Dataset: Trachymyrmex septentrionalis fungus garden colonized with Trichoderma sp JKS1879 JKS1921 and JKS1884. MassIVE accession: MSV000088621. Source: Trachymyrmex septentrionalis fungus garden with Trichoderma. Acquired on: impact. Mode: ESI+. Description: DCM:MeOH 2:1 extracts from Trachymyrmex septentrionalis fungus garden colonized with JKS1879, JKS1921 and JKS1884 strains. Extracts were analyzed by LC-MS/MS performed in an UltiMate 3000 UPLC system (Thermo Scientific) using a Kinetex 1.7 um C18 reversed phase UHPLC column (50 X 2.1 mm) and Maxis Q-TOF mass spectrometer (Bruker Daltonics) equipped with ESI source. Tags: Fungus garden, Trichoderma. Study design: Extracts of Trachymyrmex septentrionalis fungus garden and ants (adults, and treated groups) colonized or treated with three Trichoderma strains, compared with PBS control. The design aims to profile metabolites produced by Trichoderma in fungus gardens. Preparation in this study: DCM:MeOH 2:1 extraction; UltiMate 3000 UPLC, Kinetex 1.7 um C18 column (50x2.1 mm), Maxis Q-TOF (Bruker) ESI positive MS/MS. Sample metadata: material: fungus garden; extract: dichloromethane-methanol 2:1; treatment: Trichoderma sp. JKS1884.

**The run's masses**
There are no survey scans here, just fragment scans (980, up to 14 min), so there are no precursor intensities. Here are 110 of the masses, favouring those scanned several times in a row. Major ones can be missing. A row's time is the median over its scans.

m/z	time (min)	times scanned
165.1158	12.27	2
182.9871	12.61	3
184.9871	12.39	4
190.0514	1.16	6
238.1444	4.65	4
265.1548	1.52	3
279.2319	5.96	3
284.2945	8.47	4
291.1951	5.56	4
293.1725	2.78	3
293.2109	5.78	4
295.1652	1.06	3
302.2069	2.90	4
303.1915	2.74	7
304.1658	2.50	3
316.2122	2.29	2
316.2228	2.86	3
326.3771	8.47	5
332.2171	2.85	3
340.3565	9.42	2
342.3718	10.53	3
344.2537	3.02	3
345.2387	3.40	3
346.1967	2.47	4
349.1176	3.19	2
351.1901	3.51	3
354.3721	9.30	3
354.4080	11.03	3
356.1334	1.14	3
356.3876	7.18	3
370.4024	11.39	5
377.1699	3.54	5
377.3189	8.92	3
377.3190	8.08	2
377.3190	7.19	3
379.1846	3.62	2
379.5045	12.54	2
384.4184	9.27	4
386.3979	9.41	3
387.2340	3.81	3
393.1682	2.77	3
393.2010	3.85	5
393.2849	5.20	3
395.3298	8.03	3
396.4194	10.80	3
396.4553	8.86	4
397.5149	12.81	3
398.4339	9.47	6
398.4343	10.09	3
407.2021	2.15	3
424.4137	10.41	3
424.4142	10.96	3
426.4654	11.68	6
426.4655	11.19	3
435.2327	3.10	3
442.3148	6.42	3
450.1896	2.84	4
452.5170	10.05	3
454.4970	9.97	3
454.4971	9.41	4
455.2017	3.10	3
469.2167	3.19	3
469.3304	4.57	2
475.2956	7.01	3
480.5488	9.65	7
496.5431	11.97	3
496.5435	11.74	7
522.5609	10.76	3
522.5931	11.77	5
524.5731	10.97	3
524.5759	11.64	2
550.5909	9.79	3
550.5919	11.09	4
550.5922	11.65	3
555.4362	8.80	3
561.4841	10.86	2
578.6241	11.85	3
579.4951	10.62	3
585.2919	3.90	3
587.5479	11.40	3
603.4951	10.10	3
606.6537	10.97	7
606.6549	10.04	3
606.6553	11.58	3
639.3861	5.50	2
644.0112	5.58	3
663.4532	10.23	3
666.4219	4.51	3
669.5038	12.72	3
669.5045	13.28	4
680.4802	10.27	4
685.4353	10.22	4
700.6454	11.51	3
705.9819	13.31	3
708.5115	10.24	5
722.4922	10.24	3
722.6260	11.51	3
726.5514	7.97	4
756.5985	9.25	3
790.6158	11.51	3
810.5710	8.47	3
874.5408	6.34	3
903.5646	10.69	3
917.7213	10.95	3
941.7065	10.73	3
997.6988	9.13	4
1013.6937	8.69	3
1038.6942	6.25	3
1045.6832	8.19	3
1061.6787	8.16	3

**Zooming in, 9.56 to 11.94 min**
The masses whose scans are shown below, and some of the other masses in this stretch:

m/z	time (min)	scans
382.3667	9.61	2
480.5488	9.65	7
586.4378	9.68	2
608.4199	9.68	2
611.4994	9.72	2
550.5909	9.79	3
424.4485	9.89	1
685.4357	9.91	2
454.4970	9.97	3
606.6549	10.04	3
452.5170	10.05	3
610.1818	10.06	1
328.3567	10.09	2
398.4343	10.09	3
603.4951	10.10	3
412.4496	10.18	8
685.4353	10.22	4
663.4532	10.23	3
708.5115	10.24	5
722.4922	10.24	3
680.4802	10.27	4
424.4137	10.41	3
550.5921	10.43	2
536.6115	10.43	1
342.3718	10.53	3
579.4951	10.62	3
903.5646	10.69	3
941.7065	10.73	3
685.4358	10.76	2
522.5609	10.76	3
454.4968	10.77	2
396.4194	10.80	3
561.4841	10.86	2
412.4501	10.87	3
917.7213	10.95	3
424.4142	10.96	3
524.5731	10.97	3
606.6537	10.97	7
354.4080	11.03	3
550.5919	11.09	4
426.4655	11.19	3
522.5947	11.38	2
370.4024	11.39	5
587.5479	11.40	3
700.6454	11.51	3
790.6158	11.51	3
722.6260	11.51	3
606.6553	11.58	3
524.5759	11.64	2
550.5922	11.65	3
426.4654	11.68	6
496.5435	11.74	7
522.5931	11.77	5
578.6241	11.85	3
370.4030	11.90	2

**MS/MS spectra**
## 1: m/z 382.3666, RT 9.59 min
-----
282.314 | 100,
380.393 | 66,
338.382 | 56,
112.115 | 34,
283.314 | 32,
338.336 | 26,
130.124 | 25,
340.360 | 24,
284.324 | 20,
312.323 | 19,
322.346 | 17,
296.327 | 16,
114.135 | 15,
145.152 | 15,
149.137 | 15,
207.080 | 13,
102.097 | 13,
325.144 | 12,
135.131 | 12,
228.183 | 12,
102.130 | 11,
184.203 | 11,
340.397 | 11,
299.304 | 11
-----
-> Best ion formula, uncertain: C24H48NO2+.

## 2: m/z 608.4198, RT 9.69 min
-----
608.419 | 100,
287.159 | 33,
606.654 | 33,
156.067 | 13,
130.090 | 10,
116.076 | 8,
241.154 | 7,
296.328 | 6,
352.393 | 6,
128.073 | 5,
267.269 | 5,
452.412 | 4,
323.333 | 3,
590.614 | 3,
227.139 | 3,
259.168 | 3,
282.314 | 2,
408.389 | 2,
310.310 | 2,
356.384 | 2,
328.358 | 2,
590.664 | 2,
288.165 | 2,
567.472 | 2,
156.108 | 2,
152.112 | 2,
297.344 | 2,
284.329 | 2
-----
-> Best ion formula, uncertain: C36H60NNaO3P+. This ion alone may not settle the call.

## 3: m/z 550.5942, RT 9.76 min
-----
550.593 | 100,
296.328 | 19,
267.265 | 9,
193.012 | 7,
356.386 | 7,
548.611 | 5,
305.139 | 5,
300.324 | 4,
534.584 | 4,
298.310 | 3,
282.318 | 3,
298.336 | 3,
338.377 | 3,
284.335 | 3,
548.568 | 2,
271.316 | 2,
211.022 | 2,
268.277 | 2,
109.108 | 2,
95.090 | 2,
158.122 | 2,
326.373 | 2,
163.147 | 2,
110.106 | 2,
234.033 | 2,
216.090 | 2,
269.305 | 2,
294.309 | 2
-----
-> Best ion formula, uncertain: C37H76NO+. This scan alone may not settle the call.

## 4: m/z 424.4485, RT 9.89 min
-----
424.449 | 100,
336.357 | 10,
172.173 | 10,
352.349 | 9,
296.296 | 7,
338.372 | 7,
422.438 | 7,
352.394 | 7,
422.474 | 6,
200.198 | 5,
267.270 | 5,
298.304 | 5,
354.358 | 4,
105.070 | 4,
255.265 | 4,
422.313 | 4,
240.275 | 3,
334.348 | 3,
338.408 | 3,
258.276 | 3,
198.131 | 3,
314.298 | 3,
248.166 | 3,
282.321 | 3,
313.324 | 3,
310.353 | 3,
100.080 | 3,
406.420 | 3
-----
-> Low-mass fragments fit 105.070 C8H9+.

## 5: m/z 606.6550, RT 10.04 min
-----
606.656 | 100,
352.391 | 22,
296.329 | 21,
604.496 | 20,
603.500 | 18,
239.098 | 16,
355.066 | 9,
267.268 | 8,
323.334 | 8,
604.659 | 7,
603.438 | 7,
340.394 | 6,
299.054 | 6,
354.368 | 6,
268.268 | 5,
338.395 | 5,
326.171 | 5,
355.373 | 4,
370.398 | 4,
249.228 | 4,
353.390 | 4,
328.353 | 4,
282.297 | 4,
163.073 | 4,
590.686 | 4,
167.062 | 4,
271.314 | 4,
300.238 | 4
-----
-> Reads as siloxane background ion. This scan alone may not settle the call.

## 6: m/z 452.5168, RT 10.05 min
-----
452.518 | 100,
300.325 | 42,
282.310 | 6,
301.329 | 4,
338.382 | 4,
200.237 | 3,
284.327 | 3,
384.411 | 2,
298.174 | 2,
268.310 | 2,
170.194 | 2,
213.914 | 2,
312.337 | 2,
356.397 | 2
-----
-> Best ion formula, uncertain: C31H66N+.

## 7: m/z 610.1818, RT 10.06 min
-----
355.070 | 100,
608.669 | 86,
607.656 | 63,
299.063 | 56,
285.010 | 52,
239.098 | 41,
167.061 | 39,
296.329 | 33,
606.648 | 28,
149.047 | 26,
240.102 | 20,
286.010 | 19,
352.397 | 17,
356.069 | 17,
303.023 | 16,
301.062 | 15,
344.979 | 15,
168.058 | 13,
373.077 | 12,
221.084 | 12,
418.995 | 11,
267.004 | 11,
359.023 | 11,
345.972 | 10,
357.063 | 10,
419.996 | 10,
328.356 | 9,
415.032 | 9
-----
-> Reads as siloxane background ion. This scan alone may not settle the call.

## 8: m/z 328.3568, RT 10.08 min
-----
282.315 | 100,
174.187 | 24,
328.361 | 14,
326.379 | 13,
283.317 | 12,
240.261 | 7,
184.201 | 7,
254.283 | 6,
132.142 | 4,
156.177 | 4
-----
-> Candidate ion formulas, none certain: C21H46NO+ 0.45. Low-mass fragments fit 174.187 C10H24NO+.

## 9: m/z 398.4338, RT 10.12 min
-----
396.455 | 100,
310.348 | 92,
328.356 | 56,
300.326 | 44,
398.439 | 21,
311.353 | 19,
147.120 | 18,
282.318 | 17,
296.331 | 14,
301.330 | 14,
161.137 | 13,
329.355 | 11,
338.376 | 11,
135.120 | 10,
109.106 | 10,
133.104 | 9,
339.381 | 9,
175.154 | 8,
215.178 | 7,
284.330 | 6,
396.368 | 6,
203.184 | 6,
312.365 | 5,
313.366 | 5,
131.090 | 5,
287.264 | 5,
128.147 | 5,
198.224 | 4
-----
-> Best ion formula, uncertain: C26H56NO+. This scan alone may not settle the call.

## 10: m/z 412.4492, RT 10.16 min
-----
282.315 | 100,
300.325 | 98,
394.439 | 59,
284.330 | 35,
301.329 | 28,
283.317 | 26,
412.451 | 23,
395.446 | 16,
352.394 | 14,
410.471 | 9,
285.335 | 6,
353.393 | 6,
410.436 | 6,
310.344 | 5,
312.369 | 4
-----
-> Best ion formula, uncertain: C27H58NO+. This scan alone may not settle the call.

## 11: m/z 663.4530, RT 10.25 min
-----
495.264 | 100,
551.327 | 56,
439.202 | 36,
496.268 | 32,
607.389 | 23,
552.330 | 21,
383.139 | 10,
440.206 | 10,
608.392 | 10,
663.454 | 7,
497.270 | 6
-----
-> Putatively Tris(2,4-di-tert-butylphenyl)phosphate (C42H63O4P, [M+H]+): CC(C)(C)c1ccc(OP(=O)(Oc2ccc(C(C)(C)C)cc2C(C)(C)C)Oc2ccc(C(C)(C)C)cc2C(C)(C)C)c(C(C)(C)C)c1. Belongs to Organic acids and derivatives > Organic phosphoric acids and derivatives.
Peak formulas, by exact mass: 551.327 C34H48O4P+; 663.454 precursor

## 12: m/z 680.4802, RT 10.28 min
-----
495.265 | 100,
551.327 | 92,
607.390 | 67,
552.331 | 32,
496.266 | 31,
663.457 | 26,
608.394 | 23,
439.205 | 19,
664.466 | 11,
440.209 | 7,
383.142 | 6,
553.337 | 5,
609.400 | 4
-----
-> Elutes with scan 11, and the two masses fit one molecule, C42H63O4P, as [M+H]+ there and [M+NH4]+ here. That would make the ion C42H67NO4P+.
Peak formulas, by exact mass: 383.142 C22H24O4P+; 439.205 C26H32O4P+; 495.265 C30H40O4P+; 607.390 C38H56O4P+ loss of C4H11N; 663.457 C42H64O4P+ loss of NH3; 664.466 C42H65O4P+•

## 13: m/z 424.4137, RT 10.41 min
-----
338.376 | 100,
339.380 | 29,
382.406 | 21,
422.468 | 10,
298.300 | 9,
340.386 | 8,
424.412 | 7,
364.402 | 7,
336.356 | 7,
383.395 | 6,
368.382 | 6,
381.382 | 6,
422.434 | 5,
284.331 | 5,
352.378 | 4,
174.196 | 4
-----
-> Best ion formula, uncertain: C27H54NO2+. This scan alone may not settle the call.

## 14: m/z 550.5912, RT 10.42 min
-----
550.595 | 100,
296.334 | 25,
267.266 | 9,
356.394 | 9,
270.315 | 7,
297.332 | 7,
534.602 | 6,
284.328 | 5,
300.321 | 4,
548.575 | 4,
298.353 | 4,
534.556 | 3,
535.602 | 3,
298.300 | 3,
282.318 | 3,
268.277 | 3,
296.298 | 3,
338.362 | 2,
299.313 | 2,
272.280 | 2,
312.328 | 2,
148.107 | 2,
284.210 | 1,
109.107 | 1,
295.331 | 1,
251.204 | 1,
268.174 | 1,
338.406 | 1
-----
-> Best ion formula, uncertain: C37H76NO+. This scan alone may not settle the call.

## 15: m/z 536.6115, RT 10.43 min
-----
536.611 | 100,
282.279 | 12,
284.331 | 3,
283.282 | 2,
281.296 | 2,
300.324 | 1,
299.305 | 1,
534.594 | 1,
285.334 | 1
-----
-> Best ion formula, uncertain: C37H78N+.

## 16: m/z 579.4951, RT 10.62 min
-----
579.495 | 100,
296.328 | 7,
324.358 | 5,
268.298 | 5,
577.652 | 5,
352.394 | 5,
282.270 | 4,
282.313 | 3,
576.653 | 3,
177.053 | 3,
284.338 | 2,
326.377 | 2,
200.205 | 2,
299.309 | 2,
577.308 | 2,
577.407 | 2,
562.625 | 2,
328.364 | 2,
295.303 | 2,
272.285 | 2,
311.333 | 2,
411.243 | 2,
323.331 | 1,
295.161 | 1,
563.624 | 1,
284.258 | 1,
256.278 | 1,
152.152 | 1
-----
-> Best ion formula, uncertain: C34H68NaO5+. This ion alone may not settle the call.

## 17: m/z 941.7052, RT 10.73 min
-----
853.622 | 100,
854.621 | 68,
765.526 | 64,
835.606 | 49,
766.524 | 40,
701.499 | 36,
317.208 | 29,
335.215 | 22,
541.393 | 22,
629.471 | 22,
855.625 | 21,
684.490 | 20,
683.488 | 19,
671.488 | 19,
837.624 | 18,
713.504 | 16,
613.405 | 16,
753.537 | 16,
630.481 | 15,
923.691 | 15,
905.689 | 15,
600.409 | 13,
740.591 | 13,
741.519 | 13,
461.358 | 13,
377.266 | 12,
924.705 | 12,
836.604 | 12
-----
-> Best ion formula, uncertain: C55H98NaO10+. This spectrum alone may not be enough to confirm it.

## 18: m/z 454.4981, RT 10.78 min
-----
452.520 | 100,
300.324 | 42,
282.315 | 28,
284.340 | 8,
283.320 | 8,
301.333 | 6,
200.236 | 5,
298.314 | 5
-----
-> Best ion formula, uncertain: C30H64NO+. This scan alone may not settle the call.

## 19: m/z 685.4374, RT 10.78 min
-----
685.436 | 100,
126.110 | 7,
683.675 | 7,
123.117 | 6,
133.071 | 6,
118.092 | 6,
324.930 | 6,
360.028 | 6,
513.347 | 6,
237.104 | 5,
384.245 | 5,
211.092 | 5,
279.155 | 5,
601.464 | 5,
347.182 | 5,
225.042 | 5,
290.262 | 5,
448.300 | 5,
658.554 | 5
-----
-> Reads as siloxane background ion. This scan alone may not settle the call.

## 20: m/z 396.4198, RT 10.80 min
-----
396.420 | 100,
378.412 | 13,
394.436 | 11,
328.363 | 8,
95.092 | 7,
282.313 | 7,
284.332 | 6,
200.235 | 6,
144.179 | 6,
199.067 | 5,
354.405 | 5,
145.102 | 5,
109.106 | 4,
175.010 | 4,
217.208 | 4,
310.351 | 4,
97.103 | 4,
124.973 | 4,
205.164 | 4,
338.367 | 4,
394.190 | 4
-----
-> Best ion formula, uncertain: C26H54NO+.

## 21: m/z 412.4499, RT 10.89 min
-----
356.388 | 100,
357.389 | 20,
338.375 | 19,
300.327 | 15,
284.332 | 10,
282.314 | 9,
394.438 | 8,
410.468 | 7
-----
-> Composition C27H58NO+; not identified further. This scan alone may not settle the call.

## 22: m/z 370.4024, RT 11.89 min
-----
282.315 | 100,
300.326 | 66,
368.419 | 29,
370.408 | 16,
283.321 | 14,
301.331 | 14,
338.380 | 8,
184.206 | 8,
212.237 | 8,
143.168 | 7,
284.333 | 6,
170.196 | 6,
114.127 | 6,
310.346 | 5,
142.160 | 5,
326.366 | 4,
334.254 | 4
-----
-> Composition C24H52NO+; not identified further. Class: Organonitrogen compounds.
Peak formulas, by exact mass: 142.160 C9H20N+; 184.206 C12H26N+; 212.237 C14H30N+; 282.315 C19H40N+ loss of C5H12O; 284.333 C19H42N+ loss of C5H10O; 300.326 C19H42NO+ loss of C5H10; 310.346 C21H44N+ loss of C3H8O; 338.380 C23H48N+ loss of CH4O; 370.408 precursor

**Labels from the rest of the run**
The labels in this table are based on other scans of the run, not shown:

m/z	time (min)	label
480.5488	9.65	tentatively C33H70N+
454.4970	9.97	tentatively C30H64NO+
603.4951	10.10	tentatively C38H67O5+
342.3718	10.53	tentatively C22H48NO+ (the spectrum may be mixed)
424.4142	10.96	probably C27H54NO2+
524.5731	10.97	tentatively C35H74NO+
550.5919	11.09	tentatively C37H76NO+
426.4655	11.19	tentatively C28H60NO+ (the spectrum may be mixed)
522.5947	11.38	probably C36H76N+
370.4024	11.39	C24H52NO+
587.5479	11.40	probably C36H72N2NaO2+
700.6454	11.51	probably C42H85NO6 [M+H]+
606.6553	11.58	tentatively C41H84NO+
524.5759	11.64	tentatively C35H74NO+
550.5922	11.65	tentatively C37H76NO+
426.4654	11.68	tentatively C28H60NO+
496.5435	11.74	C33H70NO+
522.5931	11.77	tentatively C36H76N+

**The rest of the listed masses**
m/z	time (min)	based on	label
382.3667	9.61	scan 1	tentatively C24H48NO2+
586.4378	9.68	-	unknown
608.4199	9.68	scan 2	tentatively C36H60NNaO3P+
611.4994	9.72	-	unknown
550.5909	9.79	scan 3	tentatively C37H76NO+
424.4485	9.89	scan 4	unknown
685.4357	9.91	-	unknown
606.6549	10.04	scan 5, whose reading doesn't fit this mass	unknown
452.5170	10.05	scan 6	tentatively C31H66N+
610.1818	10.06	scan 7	probably a siloxane background ion
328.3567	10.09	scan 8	unknown
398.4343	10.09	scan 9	tentatively C26H56NO+
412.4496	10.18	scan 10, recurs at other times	tentatively C27H58NO+ (perhaps background, or a peak's tail)
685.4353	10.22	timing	probably [M+Na]+ of the molecule that gives 663.4532 (putatively Tris(2,4-di-tert-butylphenyl)phosphate), usually a lab contaminant
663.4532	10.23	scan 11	putatively Tris(2,4-di-tert-butylphenyl)phosphate, C42H63O4P [M+H]+, usually a lab contaminant
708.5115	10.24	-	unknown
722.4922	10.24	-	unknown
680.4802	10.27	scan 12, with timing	probably [M+NH4]+ of the molecule that gives 663.4532 (putatively Tris(2,4-di-tert-butylphenyl)phosphate), usually a lab contaminant
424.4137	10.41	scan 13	tentatively C27H54NO2+
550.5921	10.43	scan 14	tentatively C37H76NO+
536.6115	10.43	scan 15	tentatively C37H78N+
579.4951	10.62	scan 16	tentatively C34H68NaO5+
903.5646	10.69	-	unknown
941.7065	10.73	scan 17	tentatively C55H98NaO10+
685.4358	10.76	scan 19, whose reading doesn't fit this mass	unknown
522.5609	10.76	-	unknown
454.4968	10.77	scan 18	tentatively C30H64NO+
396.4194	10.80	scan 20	tentatively C26H54NO+
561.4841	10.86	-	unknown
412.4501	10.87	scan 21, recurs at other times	probably C27H58NO+ (perhaps background, or a peak's tail)
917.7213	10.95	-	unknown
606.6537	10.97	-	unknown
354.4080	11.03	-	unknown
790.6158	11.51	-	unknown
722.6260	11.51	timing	probably [M+Na]+ of the molecule that gives 700.6454 (C42H85NO6)
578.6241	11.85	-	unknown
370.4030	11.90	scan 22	C24H52NO+

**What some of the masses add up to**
- At 10.23 min, 3 masses probably come from one molecule, putatively Tris(2,4-di-tert-butylphenyl)phosphate (C42H63O4P), usually a lab contaminant: 663.4532 [M+H]+, 685.4353 [M+Na]+ and 680.4802 [M+NH4]+.
- At 11.51 min, 2 masses probably come from one molecule, C42H85NO6: 700.6454 [M+H]+ and 722.6260 [M+Na]+.